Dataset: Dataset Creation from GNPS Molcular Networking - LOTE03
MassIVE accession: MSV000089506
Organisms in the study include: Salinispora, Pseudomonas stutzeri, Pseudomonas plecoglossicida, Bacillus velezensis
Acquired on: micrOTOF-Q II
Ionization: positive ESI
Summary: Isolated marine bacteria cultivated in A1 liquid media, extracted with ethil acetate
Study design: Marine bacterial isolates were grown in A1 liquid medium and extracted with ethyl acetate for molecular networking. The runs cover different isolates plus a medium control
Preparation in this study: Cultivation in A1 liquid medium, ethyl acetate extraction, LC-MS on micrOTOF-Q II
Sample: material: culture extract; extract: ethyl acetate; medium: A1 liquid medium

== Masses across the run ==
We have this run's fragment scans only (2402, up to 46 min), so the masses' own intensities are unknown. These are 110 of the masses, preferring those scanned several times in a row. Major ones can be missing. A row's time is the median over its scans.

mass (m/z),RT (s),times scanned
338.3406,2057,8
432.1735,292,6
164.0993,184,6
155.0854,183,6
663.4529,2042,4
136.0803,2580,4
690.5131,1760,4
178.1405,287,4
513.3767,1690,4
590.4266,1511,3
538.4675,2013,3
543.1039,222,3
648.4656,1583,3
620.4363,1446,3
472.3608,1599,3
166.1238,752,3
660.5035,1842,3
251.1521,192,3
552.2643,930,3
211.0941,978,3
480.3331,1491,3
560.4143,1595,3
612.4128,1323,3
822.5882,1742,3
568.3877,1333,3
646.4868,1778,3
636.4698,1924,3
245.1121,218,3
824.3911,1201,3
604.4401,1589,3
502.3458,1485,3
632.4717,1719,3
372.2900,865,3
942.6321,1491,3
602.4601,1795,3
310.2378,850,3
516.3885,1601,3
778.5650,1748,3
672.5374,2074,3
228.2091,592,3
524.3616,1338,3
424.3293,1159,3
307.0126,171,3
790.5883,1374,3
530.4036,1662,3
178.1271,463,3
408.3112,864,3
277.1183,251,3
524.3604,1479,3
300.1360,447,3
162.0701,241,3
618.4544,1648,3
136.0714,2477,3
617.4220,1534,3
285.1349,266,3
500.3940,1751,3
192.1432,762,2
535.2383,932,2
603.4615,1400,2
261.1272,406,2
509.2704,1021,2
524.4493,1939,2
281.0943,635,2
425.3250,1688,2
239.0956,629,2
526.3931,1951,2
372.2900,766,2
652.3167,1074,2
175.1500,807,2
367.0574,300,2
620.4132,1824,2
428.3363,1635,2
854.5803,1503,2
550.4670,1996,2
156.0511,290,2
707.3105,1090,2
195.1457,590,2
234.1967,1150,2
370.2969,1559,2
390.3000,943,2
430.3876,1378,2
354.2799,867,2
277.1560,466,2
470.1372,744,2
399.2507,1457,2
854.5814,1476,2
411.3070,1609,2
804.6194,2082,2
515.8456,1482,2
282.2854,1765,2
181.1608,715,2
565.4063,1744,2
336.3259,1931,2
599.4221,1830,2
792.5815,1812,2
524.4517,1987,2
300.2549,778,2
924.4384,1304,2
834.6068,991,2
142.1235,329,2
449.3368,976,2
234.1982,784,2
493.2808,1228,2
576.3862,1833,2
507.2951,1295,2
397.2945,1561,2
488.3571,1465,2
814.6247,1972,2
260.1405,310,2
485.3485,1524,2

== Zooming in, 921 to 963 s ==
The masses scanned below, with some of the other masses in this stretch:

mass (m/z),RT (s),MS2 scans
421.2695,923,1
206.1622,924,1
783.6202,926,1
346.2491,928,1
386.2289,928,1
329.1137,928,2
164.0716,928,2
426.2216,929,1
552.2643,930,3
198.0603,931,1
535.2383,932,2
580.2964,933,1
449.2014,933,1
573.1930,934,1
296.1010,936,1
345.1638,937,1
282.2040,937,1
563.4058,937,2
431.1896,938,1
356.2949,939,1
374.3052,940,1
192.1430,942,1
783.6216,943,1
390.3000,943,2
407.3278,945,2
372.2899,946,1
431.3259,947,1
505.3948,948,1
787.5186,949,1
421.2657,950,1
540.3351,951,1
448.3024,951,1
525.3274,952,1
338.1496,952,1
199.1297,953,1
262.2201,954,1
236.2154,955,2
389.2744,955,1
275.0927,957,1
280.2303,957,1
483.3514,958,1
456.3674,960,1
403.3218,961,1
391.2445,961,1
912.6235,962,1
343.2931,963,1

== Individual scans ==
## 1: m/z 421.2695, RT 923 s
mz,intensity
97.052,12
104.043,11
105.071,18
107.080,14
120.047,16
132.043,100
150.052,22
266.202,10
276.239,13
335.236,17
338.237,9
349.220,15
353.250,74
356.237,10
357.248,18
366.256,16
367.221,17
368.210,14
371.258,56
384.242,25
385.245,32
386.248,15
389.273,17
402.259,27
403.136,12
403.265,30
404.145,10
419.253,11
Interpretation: Precursor loses 2 H2O to 385.245. Low-mass fragments fit 107.080 C3H11N2O2+.

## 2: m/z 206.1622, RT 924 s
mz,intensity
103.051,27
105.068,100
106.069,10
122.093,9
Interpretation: Unknown.

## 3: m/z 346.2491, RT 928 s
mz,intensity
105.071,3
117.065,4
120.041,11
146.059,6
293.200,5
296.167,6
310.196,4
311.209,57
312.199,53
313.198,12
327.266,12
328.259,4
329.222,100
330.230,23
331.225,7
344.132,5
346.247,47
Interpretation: Precursor loses NH3 to 329.222, H2O + NH3 to 311.209. Candidate ion formulas, none certain: C20H32N3O2+ 0.82. The first would be C20H31N3O2 as [M+H]+. If C20H32N3O2+: fragments: 329.222 C20H29N2O2+, 311.209 C20H27N2O+, 293.200 C20H25N2+, 146.059 C9H8NO+, 117.065 C4H9N2O2+.

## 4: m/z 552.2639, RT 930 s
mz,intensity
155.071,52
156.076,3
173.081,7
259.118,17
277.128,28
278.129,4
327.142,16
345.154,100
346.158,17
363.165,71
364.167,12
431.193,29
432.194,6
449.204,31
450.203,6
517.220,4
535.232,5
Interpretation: Candidate ion formulas, none certain: C31H38NO8+ 0.17.

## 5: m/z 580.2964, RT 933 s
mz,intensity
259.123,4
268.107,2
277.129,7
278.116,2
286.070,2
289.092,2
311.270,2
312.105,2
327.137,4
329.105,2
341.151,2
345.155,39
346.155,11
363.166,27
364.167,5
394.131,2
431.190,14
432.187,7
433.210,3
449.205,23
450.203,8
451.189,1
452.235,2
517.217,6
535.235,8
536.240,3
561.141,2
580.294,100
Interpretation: Ion C26H46NO13+, likely [M+NH4]+ of C26H42O13; structure open. Estimated probability 0.82.
Peak assignments: 277.129 C12H21O7+; 278.116 C18H16NO2+; 286.070 C15H12NO5+; 329.105 C11H21O11+; 345.155 C16H25O8+; 363.166 C16H27O9+; 394.131 C15H24NO11+; 431.190 C20H31O10+; 432.187 C19H30NO10+; 433.210 C20H33O10+; 449.205 C20H33O11+; 535.235 C24H39O13+ (C2H7N lost); 580.294 C26H46NO13+ precursor
Possible structures for C26H42O13 [M+NH4]+ (probability): CCOC(=O)CC(C)OC(=O)CC(C)OC(=O)CC(C)OC(=O)CC(C)OC(=O)CC(C)OC(=O)CC(C)O (in silico), p=0.18; not listed, p=0.82

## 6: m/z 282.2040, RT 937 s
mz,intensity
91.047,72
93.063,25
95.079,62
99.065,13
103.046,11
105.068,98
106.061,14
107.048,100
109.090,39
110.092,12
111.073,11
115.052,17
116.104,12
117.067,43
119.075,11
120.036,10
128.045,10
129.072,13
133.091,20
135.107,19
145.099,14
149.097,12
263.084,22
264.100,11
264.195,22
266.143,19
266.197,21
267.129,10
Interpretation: Precursor loses H2O to 264.195. Low-mass fragments fit 99.065 C3H7N4+.

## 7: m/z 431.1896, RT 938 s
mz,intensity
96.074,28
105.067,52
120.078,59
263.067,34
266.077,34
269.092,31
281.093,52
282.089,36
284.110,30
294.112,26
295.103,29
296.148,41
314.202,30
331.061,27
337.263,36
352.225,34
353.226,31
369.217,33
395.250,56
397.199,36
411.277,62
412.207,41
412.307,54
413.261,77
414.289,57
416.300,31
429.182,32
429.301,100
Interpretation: Precursor loses H2S to 397.199.

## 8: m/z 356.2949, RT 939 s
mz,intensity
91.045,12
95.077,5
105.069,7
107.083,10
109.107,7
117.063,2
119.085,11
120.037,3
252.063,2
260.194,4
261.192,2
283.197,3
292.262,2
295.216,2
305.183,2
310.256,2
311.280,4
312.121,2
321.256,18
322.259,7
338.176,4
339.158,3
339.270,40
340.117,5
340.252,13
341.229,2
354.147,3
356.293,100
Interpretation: Composition C24H38NO+; not identified further. This ion alone may not settle the call. Estimated probability 0.92.
Peak assignments: 105.069 C8H9+; 119.085 C9H11+; 292.262 C19H34NO+ (C5H4 lost); 310.256 C22H32N+ (C2H6O lost); 321.256 C24H33+ (H2O + NH3 lost); 339.270 C24H35O+ (NH3 lost); 356.293 C24H38NO+ precursor

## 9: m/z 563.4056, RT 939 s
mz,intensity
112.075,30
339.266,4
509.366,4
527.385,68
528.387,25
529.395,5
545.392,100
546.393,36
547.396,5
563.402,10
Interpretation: Ion C32H55N2O6+, likely [M+H]+ of C32H54N2O6; structure open. Estimated probability 0.87.
Peak assignments: 112.075 C6H10NO+; 527.385 C32H51N2O4+ (2 H2O lost); 545.392 C32H53N2O5+ (H2O lost); 563.402 C32H55N2O6+ precursor
Possible structures for C32H54N2O6 [M+H]+ (probability): CC(=O)NC(CCCCNC1CCC2(C)C(C1)CC(O)C1C2CCC2(C)C(C(C)CCC(=O)O)CCC12)C(=O)O, p=0.12; CC(=O)NC(CCCCNC(=O)CCC(C)C1CCC2C3C(O)CC4CC(O)CCC4(C)C3CCC12C)C(=O)O (in silico), p=0.04; not listed, p=0.84

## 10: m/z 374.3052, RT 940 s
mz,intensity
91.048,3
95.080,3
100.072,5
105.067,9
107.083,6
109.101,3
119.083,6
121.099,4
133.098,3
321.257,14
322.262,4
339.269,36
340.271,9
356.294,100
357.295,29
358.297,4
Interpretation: Composition C24H40NO2+; not identified further. Estimated probability 0.99. Likely class: Steroids and steroid derivatives.
Peak assignments: 321.257 C24H33+ (2 H2O + NH3 lost); 339.269 C24H35O+ (H2O + NH3 lost); 356.294 C24H38NO+ (H2O lost)

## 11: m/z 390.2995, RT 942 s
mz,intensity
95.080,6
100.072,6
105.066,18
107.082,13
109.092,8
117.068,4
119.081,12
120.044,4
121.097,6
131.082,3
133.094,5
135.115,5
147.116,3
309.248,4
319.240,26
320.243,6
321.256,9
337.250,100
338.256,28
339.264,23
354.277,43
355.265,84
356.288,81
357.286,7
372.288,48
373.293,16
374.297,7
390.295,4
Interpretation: Tentative composition C24H40NO3+. This ion alone may not settle the call. Estimated probability 0.89.
Peak assignments: 135.115 C10H15+; 319.240 C24H31+; 337.250 C24H33O+ (2 H2O + NH3 lost); 354.277 C24H36NO+ (2 H2O lost); 355.265 C24H35O2+ (H2O + NH3 lost); 372.288 C24H38NO2+ (H2O lost)

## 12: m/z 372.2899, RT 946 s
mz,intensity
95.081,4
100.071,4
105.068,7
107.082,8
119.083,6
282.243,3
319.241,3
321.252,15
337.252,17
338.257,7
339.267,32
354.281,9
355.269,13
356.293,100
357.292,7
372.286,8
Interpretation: Tentative composition C24H38NO2+. Possibly formed in the source.

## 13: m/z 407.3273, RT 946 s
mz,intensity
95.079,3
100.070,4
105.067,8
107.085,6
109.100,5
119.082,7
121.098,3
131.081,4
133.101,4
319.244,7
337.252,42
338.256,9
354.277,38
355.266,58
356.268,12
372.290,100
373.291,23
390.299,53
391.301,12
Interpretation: Composition C24H43N2O3+; not identified further. Estimated probability 1.00. Likely class: Steroids and steroid derivatives.
Peak assignments: 105.067 C3H9N2O2+; 107.085 C8H11+; 109.100 C8H13+; 119.082 C4H11N2O2+; 337.252 C19H33N2O3+ (C5H10 lost); 354.277 C24H36NO+ (2 H2O + NH3 lost); 372.290 C24H38NO2+ (H2O + NH3 lost); 390.299 C24H40NO3+ (NH3 lost)

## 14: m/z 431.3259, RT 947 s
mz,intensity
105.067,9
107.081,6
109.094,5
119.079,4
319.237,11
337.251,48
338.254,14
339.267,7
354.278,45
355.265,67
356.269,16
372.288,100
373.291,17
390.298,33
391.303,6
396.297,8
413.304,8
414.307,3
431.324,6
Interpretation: Candidate ion formulas, none certain: C26H43N2O3+ 0.17.

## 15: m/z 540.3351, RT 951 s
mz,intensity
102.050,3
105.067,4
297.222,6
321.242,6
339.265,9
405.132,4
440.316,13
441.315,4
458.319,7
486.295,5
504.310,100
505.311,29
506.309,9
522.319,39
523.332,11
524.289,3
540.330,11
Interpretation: Precursor loses H2O to 522.319, 2 H2O to 504.310.

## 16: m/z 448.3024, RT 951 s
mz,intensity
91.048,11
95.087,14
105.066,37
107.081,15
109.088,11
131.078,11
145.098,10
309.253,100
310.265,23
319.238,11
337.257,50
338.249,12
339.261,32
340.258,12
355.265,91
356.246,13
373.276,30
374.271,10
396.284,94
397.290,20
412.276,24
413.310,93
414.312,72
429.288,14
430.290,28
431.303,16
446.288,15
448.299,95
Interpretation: Precursor loses H2O to 430.290, H2S to 414.312. Low-mass fragments fit 95.087 C7H11+.

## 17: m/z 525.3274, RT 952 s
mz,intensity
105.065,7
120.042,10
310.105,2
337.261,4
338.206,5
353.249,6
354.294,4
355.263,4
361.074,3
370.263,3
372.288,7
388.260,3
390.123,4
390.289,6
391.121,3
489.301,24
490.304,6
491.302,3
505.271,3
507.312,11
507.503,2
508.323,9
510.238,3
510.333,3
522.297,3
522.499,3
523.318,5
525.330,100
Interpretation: Precursor loses H2O to 507.312, 2 H2O to 489.301.

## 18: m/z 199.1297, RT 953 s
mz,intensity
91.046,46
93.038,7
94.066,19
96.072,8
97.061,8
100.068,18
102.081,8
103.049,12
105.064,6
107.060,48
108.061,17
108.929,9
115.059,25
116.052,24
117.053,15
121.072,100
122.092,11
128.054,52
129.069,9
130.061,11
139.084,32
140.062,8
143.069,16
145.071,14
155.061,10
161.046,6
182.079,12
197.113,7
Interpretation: Low-mass fragments fit 94.066 C6H8N+.

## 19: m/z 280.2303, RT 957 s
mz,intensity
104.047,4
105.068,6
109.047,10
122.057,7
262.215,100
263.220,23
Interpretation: Candidate ion formulas, none certain: C17H30NO2+ 0.24.

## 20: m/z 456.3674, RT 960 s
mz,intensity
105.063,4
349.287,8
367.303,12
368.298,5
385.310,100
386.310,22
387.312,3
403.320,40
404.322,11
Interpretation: Ion C26H50NO5+, likely [M+NH4]+ of C26H46O5; structure open. Estimated probability 0.94. Likely class: Steroids and steroid derivatives.
Peak assignments: 367.303 C26H39O+; 368.298 C25H38NO+; 385.310 C26H41O2+; 403.320 C26H43O3+ (2 H2O + NH3 lost)
Possible structures for C26H46O5 [M+NH4]+ (probability): CC(O)C(O)CCC(C)C1CCC2C3C(O)CC4CC(O)CCC4(C)C3CC(O)C12C, p=0.25; CC(CCC(O)CCO)C1CCC2C3C(O)CC4CC(O)CCC4(C)C3CC(O)C12C, p=0.22; CC(CC(O)CCCO)C1CCC2C3C(O)CC4CC(O)CCC4(C)C3CC(O)C12C, p=0.03; not listed, p=0.50

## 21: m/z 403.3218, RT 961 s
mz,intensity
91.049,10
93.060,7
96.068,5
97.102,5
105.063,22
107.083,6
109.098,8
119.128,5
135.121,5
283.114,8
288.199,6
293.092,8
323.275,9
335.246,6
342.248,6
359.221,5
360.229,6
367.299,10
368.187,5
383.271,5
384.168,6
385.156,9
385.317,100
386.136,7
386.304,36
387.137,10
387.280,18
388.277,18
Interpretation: Comes out with scan 20, and together they fit one molecule, C26H46O5, as [M+NH4]+ there and [M+H-2H2O]+ here. The ion is then C26H43O3+.

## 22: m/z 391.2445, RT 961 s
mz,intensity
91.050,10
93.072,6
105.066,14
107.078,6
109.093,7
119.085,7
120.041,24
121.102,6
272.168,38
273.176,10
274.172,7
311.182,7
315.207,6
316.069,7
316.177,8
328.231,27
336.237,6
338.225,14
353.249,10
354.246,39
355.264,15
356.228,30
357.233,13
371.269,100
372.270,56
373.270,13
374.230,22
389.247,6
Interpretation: Precursor loses HCl to 355.264. Low-mass fragments fit 121.102 C9H13+, 93.072 C7H9+.

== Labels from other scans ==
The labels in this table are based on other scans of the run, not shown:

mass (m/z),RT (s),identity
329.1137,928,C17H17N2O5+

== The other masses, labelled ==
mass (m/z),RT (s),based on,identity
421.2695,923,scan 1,unlabelled
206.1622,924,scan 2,unlabelled
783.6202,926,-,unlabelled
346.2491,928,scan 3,unlabelled
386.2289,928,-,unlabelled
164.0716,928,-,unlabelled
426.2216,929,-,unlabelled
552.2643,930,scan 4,unlabelled
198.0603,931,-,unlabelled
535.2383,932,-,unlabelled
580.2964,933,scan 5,probably C26H42O13 [M+NH4]+
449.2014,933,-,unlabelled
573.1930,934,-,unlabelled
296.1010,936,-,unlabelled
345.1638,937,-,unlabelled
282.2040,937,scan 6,unlabelled
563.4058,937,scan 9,probably C32H54N2O6 [M+H]+
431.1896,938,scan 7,unlabelled
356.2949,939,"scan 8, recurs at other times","probably C24H38NO+ (perhaps background, or a peak's tail)"
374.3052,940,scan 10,C24H40NO2+
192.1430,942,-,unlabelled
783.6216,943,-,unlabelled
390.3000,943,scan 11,tentatively C24H40NO3+
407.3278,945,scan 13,C24H43N2O3+
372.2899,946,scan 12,tentatively C24H38NO2+
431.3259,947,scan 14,unlabelled
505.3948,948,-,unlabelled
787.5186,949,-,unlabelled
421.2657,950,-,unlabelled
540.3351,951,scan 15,unlabelled
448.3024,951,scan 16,unlabelled
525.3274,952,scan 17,unlabelled
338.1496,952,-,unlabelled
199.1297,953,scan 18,unlabelled
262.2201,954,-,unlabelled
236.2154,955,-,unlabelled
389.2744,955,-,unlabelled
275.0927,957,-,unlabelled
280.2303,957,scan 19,unlabelled
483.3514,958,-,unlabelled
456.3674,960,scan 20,probably C26H46O5 [M+NH4]+
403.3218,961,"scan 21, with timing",probably [M+H-2H2O]+ of the molecule that gives 456.3674 (C26H46O5)
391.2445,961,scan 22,unlabelled
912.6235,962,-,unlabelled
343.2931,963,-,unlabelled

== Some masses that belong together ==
- At 960 s, 2 masses probably come from one molecule, C26H46O5: 456.3674 [M+NH4]+ and 403.3218 [M+H-2H2O]+.